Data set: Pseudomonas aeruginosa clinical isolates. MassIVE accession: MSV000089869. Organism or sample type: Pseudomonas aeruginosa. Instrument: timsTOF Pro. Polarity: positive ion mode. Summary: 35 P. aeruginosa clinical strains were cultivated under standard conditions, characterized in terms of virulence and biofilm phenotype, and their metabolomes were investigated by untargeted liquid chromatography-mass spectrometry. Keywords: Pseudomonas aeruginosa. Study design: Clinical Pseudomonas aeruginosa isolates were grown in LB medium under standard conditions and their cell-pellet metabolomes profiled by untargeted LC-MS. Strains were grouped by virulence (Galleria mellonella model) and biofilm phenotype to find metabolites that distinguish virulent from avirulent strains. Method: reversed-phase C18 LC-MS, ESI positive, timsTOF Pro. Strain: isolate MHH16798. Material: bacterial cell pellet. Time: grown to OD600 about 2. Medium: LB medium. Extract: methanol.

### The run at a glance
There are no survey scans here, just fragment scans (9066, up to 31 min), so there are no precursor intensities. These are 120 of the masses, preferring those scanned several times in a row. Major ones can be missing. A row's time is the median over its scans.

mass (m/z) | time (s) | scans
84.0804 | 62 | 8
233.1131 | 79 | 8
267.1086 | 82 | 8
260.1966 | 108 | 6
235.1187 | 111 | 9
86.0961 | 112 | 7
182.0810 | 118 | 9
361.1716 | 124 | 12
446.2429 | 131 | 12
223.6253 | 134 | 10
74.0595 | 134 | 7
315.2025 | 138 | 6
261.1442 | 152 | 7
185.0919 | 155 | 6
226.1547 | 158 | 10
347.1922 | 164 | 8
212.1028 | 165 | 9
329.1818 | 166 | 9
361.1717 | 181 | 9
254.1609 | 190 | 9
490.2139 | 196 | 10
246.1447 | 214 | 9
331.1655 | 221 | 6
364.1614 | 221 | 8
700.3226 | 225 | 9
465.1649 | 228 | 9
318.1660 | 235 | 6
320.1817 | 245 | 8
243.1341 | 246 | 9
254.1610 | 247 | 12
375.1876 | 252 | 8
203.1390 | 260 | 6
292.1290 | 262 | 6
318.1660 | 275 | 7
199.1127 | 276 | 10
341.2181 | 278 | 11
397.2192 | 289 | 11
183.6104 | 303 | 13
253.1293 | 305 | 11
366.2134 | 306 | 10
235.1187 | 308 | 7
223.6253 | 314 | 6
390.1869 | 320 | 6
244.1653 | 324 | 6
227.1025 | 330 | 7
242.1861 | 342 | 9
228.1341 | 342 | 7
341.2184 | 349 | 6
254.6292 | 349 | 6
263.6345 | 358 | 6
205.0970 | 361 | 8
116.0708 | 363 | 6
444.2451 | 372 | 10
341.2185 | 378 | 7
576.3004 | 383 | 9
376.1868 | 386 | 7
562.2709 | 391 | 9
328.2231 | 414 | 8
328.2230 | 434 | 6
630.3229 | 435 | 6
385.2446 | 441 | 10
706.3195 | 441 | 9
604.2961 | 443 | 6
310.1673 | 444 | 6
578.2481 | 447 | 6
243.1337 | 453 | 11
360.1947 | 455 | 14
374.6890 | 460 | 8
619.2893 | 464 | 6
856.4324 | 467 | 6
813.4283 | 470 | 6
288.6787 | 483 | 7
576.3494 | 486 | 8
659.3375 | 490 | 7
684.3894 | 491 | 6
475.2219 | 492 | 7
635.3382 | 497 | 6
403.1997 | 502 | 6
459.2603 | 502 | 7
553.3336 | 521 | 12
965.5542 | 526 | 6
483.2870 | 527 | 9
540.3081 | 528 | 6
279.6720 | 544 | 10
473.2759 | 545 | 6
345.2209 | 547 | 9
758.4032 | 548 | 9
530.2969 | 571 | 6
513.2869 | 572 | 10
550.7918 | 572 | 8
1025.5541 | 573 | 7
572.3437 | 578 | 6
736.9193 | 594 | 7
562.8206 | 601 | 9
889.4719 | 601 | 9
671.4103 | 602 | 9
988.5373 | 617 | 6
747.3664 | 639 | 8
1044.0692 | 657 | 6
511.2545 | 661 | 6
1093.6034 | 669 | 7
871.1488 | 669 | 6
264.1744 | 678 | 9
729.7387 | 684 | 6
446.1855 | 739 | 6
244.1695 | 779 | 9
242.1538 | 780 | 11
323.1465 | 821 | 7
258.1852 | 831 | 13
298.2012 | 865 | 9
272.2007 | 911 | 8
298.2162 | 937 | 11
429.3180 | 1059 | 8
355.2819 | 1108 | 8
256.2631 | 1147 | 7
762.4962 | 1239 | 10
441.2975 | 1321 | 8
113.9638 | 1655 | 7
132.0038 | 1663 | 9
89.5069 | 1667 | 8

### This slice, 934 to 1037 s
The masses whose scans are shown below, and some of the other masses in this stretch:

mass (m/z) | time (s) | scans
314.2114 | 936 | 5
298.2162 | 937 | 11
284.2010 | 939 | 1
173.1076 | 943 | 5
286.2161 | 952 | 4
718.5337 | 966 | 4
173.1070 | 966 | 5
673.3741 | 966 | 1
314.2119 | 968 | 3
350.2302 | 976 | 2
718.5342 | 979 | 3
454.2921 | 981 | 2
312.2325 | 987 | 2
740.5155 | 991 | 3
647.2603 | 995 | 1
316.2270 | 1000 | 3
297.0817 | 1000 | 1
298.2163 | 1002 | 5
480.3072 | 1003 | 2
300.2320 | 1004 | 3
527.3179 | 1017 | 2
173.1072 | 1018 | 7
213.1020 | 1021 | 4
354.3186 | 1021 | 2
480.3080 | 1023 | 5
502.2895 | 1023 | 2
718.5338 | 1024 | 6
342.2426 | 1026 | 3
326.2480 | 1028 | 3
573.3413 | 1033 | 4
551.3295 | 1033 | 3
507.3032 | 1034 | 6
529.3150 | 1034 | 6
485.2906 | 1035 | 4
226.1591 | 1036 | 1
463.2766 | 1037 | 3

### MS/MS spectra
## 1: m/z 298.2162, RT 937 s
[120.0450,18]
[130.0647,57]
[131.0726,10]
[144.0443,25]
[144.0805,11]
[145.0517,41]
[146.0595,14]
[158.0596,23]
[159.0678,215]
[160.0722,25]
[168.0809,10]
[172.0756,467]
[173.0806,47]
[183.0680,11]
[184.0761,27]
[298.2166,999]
C20H28NO+; most likely C20H27NO as [M+H]+. No structure assigned. Estimated probability 0.99. Class: Quinolines and derivatives.
Assigned peaks:
  298.2166 precursor
  184.0761 C12H10NO+ loss of C8H18
  172.0756 C11H10NO+ loss of C9H18
  159.0678 C10H9NO+•
  158.0596 C10H8NO+ loss of C10H20
  144.0443 C9H6NO+ loss of C11H22
  130.0647 C9H8N+ loss of C11H20O
Chance of each structure for C20H27NO [M+H]+:
  2-[(Z)-undec-4-enyl]-1H-quinolin-4-one, CCCCCCC=CCCCc1cc(=O)c2ccccc2[nH]1: 0.22
  other: 0.78

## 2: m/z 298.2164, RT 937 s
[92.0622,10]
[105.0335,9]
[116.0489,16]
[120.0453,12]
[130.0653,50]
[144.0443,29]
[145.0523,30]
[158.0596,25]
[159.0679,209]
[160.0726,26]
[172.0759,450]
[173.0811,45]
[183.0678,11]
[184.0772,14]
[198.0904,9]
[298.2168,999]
C20H28NO+; most likely C20H27NO as [M+H]+. No structure assigned. Estimated probability 0.99.
Assigned peaks:
  298.2168 precursor
  172.0759 C11H10NO+ loss of C9H18
  159.0679 C10H9NO+•
  158.0596 C10H8NO+ loss of C10H20
  144.0443 C9H6NO+ loss of C11H22
  130.0653 C9H8N+ loss of C11H20O
Chance of each structure for C20H27NO [M+H]+:
  2-[(Z)-undec-4-enyl]-1H-quinolin-4-one, CCCCCCC=CCCCc1cc(=O)c2ccccc2[nH]1: 0.22
  other: 0.78

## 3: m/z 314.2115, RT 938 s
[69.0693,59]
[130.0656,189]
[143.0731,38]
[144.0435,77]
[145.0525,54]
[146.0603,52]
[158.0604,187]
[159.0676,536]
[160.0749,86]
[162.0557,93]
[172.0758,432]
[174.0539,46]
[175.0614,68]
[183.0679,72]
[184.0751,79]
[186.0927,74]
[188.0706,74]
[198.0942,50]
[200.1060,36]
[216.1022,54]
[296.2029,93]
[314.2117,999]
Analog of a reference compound (CCCCCC=CCc1c(C)c(O)c2ccccc2[n+]1[O-]); mass difference +28.0313, +C2H4. So [M+H]+ of C20H27NO2. Treat the relationship as a lead only.
Assigned peaks:
  314.2117 precursor
  216.1022 C13H14NO2+ loss of C7H14
  188.0706 C11H10NO2+ loss of C9H18
  184.0751 C12H10NO+ loss of C8H18O
  183.0679 C12H9NO+•
  172.0758 C11H10NO+ loss of C9H18O
  162.0557 C9H8NO2+ loss of C11H20
  160.0749 C10H10NO+ loss of C10H18O
  159.0676 C10H9NO+•
  158.0604 C10H8NO+ loss of C10H20O
  146.0603 C9H8NO+ loss of C11H20O
  145.0525 C9H7NO+•
  144.0435 C9H6NO+ loss of C11H22O
  130.0656 C9H8N+ loss of C11H20O2

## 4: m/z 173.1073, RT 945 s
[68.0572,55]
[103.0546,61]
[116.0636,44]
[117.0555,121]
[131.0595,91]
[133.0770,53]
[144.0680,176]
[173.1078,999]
Composition C11H13N2+; not identified further. Estimated probability 0.97.
Assigned peaks:
  173.1078 precursor
  144.0680 C9H8N2+•
  133.0770 C8H9N2+ loss of C3H4
  131.0595 C8H7N2+ loss of C3H6
  103.0546 C8H7+ loss of C3H6N2

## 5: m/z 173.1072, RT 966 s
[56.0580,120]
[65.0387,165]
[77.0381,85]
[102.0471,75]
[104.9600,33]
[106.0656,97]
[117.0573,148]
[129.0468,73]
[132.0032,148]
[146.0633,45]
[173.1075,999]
Composition C11H13N2+; not identified further. Estimated probability 0.90.
Assigned peaks:
  173.1075 precursor
  117.0573 C8H7N+•
  106.0656 C7H8N+ loss of C4H5N
  102.0471 C8H6+•
  77.0381 C6H5+ loss of C5H8N2
  65.0387 C5H5+ loss of C6H8N2

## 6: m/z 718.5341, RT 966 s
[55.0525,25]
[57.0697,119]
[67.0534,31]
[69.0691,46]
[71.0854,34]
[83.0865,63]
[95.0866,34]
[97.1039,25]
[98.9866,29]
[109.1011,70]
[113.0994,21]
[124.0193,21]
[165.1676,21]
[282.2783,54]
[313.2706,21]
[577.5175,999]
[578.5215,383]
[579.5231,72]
Lipid: PE 34:1 (C39H76NO8P, [M+H]+).
Assigned peaks:
  577.5175 C37H69O4+ loss of C2H8NO4P
  282.2783 C18H36NO+
  109.1011 C8H13+
  83.0865 C6H11+
  69.0691 C5H9+
  57.0697 C4H9+

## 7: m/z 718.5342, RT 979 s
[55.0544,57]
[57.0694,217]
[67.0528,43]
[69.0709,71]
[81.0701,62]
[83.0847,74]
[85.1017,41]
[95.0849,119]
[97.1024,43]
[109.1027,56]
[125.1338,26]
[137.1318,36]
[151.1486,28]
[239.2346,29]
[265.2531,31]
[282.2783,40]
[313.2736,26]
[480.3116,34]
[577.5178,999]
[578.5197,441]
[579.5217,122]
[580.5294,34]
phosphatidylethanolamine; PE 34:1; C39H76NO8P; [M+H]+.
Assigned peaks:
  577.5178 C37H69O4+ loss of C2H8NO4P
  282.2783 C18H36NO+
  95.0849 C7H11+
  85.1017 C6H13+
  83.0847 C6H11+
  81.0701 C6H9+
  57.0694 C4H9+
  55.0544 C4H7+

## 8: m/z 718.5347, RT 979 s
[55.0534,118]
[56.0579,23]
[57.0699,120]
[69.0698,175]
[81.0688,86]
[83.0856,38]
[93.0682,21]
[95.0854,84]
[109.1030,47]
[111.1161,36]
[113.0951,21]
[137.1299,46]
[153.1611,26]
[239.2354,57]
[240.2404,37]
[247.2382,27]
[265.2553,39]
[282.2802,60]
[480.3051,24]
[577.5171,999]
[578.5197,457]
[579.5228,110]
Lipid: PE 34:1 (C39H76NO8P, [M+H]+).
Assigned peaks:
  577.5171 C37H69O4+ loss of C2H8NO4P
  282.2802 C18H36NO+
  95.0854 C7H11+
  69.0698 C5H9+
  57.0699 C4H9+
  55.0534 C4H7+

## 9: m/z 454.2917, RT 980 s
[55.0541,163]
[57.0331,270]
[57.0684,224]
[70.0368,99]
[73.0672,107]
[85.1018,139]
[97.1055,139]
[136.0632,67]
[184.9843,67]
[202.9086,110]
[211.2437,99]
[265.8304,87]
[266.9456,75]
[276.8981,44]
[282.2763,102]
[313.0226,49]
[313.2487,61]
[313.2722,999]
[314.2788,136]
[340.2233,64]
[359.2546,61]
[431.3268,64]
[M+H]+ of LPE 16:0, C21H44NO7P (rule-based lipid annotation).
Assigned peaks:
  184.9843 C3H6O7P+
  85.1018 C6H13+
  57.0331 C3H5O+
  55.0541 C4H7+

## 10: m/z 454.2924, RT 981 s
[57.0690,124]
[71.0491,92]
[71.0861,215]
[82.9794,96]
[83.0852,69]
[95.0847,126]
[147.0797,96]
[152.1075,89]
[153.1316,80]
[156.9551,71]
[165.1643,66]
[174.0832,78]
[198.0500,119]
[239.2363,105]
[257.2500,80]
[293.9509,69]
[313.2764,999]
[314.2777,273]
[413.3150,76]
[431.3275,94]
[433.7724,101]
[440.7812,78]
Composition C21H45NO7P+; not identified further.

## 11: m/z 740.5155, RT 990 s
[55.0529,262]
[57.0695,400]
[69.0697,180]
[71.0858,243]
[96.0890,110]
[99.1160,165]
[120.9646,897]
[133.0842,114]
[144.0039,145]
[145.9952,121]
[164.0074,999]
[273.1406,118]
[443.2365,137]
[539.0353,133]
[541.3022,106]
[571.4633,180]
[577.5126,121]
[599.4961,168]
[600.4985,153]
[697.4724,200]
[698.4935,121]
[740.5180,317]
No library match. Formula: undetermined. Neutral losses: C2H8NO4P to 599.4961. By mass alone: 71.0858 C5H11+, 69.0697 C5H9+, 57.0695 C4H9+.

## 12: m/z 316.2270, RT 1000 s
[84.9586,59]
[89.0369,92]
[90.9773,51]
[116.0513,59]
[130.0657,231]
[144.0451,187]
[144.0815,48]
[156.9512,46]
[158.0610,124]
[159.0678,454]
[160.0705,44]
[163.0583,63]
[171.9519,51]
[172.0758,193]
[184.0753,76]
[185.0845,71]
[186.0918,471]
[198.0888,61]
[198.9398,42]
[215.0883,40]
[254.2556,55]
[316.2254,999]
Composition C20H30NO2+; not identified further. This ion alone may not settle the call. Estimated probability 0.94.
Assigned peaks:
  316.2254 precursor
  186.0918 C12H12NO+ loss of C8H18O
  185.0845 C12H11NO+•
  172.0758 C11H10NO+ loss of C9H20O
  159.0678 C10H9NO+•
  158.0610 C10H8NO+ loss of C10H22O
  144.0815 C10H10N+ loss of C10H20O2
  144.0451 C9H6NO+ loss of C11H24O
  130.0657 C9H8N+ loss of C11H22O2

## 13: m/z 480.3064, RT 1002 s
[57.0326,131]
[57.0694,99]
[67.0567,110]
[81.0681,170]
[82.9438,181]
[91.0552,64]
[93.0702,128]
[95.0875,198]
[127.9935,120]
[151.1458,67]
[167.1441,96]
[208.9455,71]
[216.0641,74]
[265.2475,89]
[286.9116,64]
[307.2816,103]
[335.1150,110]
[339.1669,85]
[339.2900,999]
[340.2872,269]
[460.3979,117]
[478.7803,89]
Lipid: LPE 18:1 (C23H46NO7P, [M+H]+).
Assigned peaks:
  339.2900 C21H39O3+ loss of C2H8NO4P
  216.0641 C5H15NO6P+
  167.1441 C11H19O+
  93.0702 C7H9+
  91.0552 C7H7+
  57.0694 C4H9+
  57.0326 C3H5O+

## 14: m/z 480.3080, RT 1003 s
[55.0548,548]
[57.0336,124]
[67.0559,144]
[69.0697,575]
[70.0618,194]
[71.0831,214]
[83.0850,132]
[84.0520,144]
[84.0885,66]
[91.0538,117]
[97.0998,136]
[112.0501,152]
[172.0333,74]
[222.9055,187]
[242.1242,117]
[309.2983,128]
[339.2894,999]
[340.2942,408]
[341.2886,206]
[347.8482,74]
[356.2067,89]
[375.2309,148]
lysophosphatidylethanolamine; LPE 18:1; C23H46NO7P; [M+H]+.
Assigned peaks:
  375.2309 C19H36O5P+ loss of C4H11NO2
  339.2894 C21H39O3+ loss of C2H8NO4P
  91.0538 C7H7+
  83.0850 C6H11+
  69.0697 C5H9+
  57.0336 C3H5O+
  55.0548 C4H7+

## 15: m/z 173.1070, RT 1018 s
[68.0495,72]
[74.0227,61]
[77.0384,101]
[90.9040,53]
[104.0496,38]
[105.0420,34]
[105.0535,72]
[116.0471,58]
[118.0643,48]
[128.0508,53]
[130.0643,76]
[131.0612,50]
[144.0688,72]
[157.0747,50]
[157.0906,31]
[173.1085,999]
Composition C11H13N2+; not identified further. Estimated probability 0.94.
Assigned peaks:
  173.1085 precursor
  144.0688 C9H8N2+•
  131.0612 C8H7N2+ loss of C3H6
  130.0643 C9H8N+ loss of C2H5N
  118.0643 C8H8N+ loss of C3H5N
  104.0496 C7H6N+ loss of C4H7N
  77.0384 C6H5+ loss of C5H8N2
  68.0495 C4H6N+ loss of C7H7N

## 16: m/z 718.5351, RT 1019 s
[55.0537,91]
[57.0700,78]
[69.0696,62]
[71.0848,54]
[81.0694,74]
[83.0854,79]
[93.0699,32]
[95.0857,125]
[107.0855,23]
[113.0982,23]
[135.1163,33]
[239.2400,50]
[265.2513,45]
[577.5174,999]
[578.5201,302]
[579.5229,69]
phosphatidylethanolamine; PE 34:1; C39H76NO8P; [M+H]+. Only the total of carbons and double bonds is known.
Assigned peaks:
  577.5174 C37H69O4+ loss of C2H8NO4P
  95.0857 C7H11+
  83.0854 C6H11+
  81.0694 C6H9+
  71.0848 C5H11+
  69.0696 C5H9+
  57.0700 C4H9+
  55.0537 C4H7+

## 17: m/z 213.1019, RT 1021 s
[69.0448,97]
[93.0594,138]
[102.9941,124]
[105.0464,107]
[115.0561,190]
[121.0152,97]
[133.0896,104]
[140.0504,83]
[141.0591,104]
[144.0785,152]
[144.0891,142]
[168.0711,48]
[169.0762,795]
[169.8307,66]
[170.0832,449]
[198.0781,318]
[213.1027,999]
C13H13N2O+; most likely C13H12N2O as [M+H]+. No structure assigned. Estimated probability 0.94.
Assigned peaks:
  213.1027 precursor
  198.0781 C12H10N2O+•
  170.0832 C11H10N2+•
  169.0762 C11H9N2+ loss of C2H4O
  140.0504 C10H6N+ loss of C3H7NO
  133.0896 C9H11N+•
  69.0448 C3H5N2+ loss of C10H8O
Chance of each structure for C13H12N2O [M+H]+:
  Harmine, COc1ccc2c(c1)[nH]c1c(C)nccc12: 0.39
  6-Methoxyharman, COc1ccc2[nH]c3c(C)nccc3c2c1: 0.13
  other: 0.48

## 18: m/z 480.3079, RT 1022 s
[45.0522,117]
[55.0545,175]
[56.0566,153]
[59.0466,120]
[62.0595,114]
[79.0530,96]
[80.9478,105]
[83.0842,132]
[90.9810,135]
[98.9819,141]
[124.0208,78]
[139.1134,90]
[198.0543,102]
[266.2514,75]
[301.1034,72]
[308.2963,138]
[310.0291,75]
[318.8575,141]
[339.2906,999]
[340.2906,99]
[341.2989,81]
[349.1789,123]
Fragments are those of a lysophosphatidylethanolamine. Mass fits LPE 18:1, C23H46NO7P, as [M+H]+.
Assigned peaks:
  349.1789 C16H30O6P+ loss of C7H17NO
  339.2906 C21H39O3+ loss of C2H8NO4P
  62.0595 C2H8NO+
  55.0545 C4H7+

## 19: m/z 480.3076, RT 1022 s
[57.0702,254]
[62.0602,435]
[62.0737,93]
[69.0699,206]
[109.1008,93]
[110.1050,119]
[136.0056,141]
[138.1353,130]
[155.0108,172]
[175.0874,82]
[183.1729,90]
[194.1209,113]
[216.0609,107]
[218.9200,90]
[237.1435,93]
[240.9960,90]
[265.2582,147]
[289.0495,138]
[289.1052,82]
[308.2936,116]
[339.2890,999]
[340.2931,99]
Level 3: LPE 18:1 | C23H46NO7P | [M+H]+.
Assigned peaks:
  339.2890 C21H39O3+ loss of C2H8NO4P
  155.0108 C3H8O5P+
  109.1008 C8H13+
  69.0699 C5H9+
  62.0602 C2H8NO+
  57.0702 C4H9+

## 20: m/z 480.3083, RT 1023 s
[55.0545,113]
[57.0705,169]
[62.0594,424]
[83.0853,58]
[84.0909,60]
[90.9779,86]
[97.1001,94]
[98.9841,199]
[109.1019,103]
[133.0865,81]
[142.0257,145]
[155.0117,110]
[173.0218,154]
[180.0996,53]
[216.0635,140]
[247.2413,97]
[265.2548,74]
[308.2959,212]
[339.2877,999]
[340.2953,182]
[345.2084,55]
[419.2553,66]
[M+H]+ of LPE 18:1, C23H46NO7P (rule-based lipid annotation).
Assigned peaks:
  419.2553 C21H40O6P+ loss of C2H7NO
  308.2959 C20H38NO+ loss of C3H9O6P
  247.2413 C18H31+
  216.0635 C5H15NO6P+
  173.0218 C3H10O6P+
  142.0257 C2H9NO4P+
  133.0865 C6H13O3+
  109.1019 C8H13+
  98.9841 H4O4P+
  83.0853 C6H11+
  62.0594 C2H8NO+
  57.0705 C4H9+
  55.0545 C4H7+

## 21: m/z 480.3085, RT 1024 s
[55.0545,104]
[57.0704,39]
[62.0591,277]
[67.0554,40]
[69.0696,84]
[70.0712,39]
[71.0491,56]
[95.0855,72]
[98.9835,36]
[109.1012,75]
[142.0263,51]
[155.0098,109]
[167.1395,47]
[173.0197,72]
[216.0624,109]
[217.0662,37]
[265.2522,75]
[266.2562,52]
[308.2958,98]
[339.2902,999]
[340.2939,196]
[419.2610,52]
[M+H]+ of LPE 18:1, C23H46NO7P (rule-based lipid annotation). Double-bond position and branching are not determined.
Assigned peaks:
  339.2902 C21H39O3+ loss of C2H8NO4P
  308.2958 C20H38NO+ loss of C3H9O6P
  265.2522 C18H33O+
  216.0624 C5H15NO6P+
  155.0098 C3H8O5P+
  142.0263 C2H9NO4P+
  109.1012 C8H13+
  95.0855 C7H11+
  71.0491 C4H7O+
  69.0696 C5H9+
  62.0591 C2H8NO+
  55.0545 C4H7+

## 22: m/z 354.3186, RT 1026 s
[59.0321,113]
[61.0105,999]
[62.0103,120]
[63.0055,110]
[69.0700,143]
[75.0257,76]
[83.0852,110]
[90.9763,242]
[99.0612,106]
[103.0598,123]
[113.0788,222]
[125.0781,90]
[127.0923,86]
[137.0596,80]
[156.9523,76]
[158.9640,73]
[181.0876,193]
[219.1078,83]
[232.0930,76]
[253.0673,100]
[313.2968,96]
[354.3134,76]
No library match. Formula: undetermined. By mass alone: 83.0852 C6H11+, 69.0700 C5H9+.

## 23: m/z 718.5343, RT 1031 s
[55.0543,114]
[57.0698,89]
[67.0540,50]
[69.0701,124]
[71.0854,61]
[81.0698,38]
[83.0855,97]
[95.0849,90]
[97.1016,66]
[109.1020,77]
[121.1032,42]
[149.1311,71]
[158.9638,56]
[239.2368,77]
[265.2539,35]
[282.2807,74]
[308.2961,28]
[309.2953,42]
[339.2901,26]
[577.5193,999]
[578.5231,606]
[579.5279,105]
Fragments are those of a phosphatidylethanolamine. Mass fits PE 34:1, C39H76NO8P, as [M+H]+.
Assigned peaks:
  577.5193 C37H69O4+ loss of C2H8NO4P
  239.2368 C16H31O+
  109.1020 C8H13+
  97.1016 C7H13+
  95.0849 C7H11+
  83.0855 C6H11+
  71.0854 C5H11+
  69.0701 C5H9+
  67.0540 C5H7+
  57.0698 C4H9+
  55.0543 C4H7+

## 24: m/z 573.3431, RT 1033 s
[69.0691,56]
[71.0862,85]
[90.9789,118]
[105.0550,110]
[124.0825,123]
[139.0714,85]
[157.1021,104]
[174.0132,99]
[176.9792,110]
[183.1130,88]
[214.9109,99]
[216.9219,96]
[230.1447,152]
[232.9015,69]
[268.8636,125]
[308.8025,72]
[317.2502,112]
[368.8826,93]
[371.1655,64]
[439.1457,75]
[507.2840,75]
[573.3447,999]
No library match. Formula: undetermined. By mass alone: 105.0550 C4H9O3+, 71.0862 C5H11+.

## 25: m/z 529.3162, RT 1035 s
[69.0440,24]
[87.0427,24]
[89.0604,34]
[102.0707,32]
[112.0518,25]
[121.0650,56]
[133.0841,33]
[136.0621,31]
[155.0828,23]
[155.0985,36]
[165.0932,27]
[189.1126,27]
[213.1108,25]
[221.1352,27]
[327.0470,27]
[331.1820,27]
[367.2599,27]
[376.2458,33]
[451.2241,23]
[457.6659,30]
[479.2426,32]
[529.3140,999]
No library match. Formula: undetermined. By mass alone: 136.0621 C5H6N5+, 121.0650 C8H9O+. Commonly read as 136.0621 (protonated adenine), though other structures fit.

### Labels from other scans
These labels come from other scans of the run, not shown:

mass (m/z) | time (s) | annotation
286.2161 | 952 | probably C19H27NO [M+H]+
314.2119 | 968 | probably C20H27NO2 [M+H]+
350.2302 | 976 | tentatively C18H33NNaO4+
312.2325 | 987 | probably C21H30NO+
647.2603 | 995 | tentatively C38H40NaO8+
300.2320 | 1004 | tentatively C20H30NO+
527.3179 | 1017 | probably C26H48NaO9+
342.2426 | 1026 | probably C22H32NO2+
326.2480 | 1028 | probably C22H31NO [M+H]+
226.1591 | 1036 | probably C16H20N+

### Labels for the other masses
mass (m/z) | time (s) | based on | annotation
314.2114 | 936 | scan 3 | probably C20H27NO2 [M+H]+
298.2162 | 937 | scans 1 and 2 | probably C20H27NO [M+H]+
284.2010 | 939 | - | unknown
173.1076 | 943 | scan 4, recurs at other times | C11H13N2+ (perhaps background, or a peak's tail)
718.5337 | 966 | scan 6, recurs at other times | PE 34:1, C39H76NO8P [M+H]+ (perhaps background, or a peak's tail)
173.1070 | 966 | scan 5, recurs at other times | C11H13N2+ (perhaps background, or a peak's tail)
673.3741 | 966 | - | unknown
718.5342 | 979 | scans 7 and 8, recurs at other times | PE 34:1, C39H76NO8P [M+H]+ (perhaps background, or a peak's tail)
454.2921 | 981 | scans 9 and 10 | LPE 16:0, C21H44NO7P [M+H]+
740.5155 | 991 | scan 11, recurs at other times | unknown (perhaps background, or a peak's tail)
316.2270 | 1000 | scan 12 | probably C20H30NO2+
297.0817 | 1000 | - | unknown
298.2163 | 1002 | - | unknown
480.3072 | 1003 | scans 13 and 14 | LPE 18:1, C23H46NO7P [M+H]+
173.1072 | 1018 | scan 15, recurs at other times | C11H13N2+ (perhaps background, or a peak's tail)
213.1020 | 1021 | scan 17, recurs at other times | probably C13H12N2O [M+H]+ (perhaps background, or a peak's tail)
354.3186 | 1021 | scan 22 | unknown
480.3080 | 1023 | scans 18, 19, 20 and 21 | LPE 18:1, C23H46NO7P [M+H]+
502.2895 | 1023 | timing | probably [M+Na]+ of the molecule that gives 480.3080 (LPE 18:1)
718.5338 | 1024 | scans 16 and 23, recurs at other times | PE 34:1, C39H76NO8P [M+H]+ (perhaps background, or a peak's tail)
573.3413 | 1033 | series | probably a PEG-type polymer or detergent, in a series 44.026 Da apart in neutral mass
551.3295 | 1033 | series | probably a PEG-type polymer or detergent, in a series 44.026 Da apart in neutral mass
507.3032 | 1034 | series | probably a PEG-type polymer or detergent, in a series 44.026 Da apart in neutral mass
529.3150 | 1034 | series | probably a PEG-type polymer or detergent, in a series 44.026 Da apart in neutral mass
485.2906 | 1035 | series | probably a PEG-type polymer or detergent, in a series 44.026 Da apart in neutral mass
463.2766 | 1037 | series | probably a PEG-type polymer or detergent, in a series 44.026 Da apart in neutral mass

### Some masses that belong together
- At 1023 s, 2 masses probably come from one molecule, LPE 18:1 (C23H46NO7P): 480.3080 [M+H]+ and 502.2895 [M+Na]+.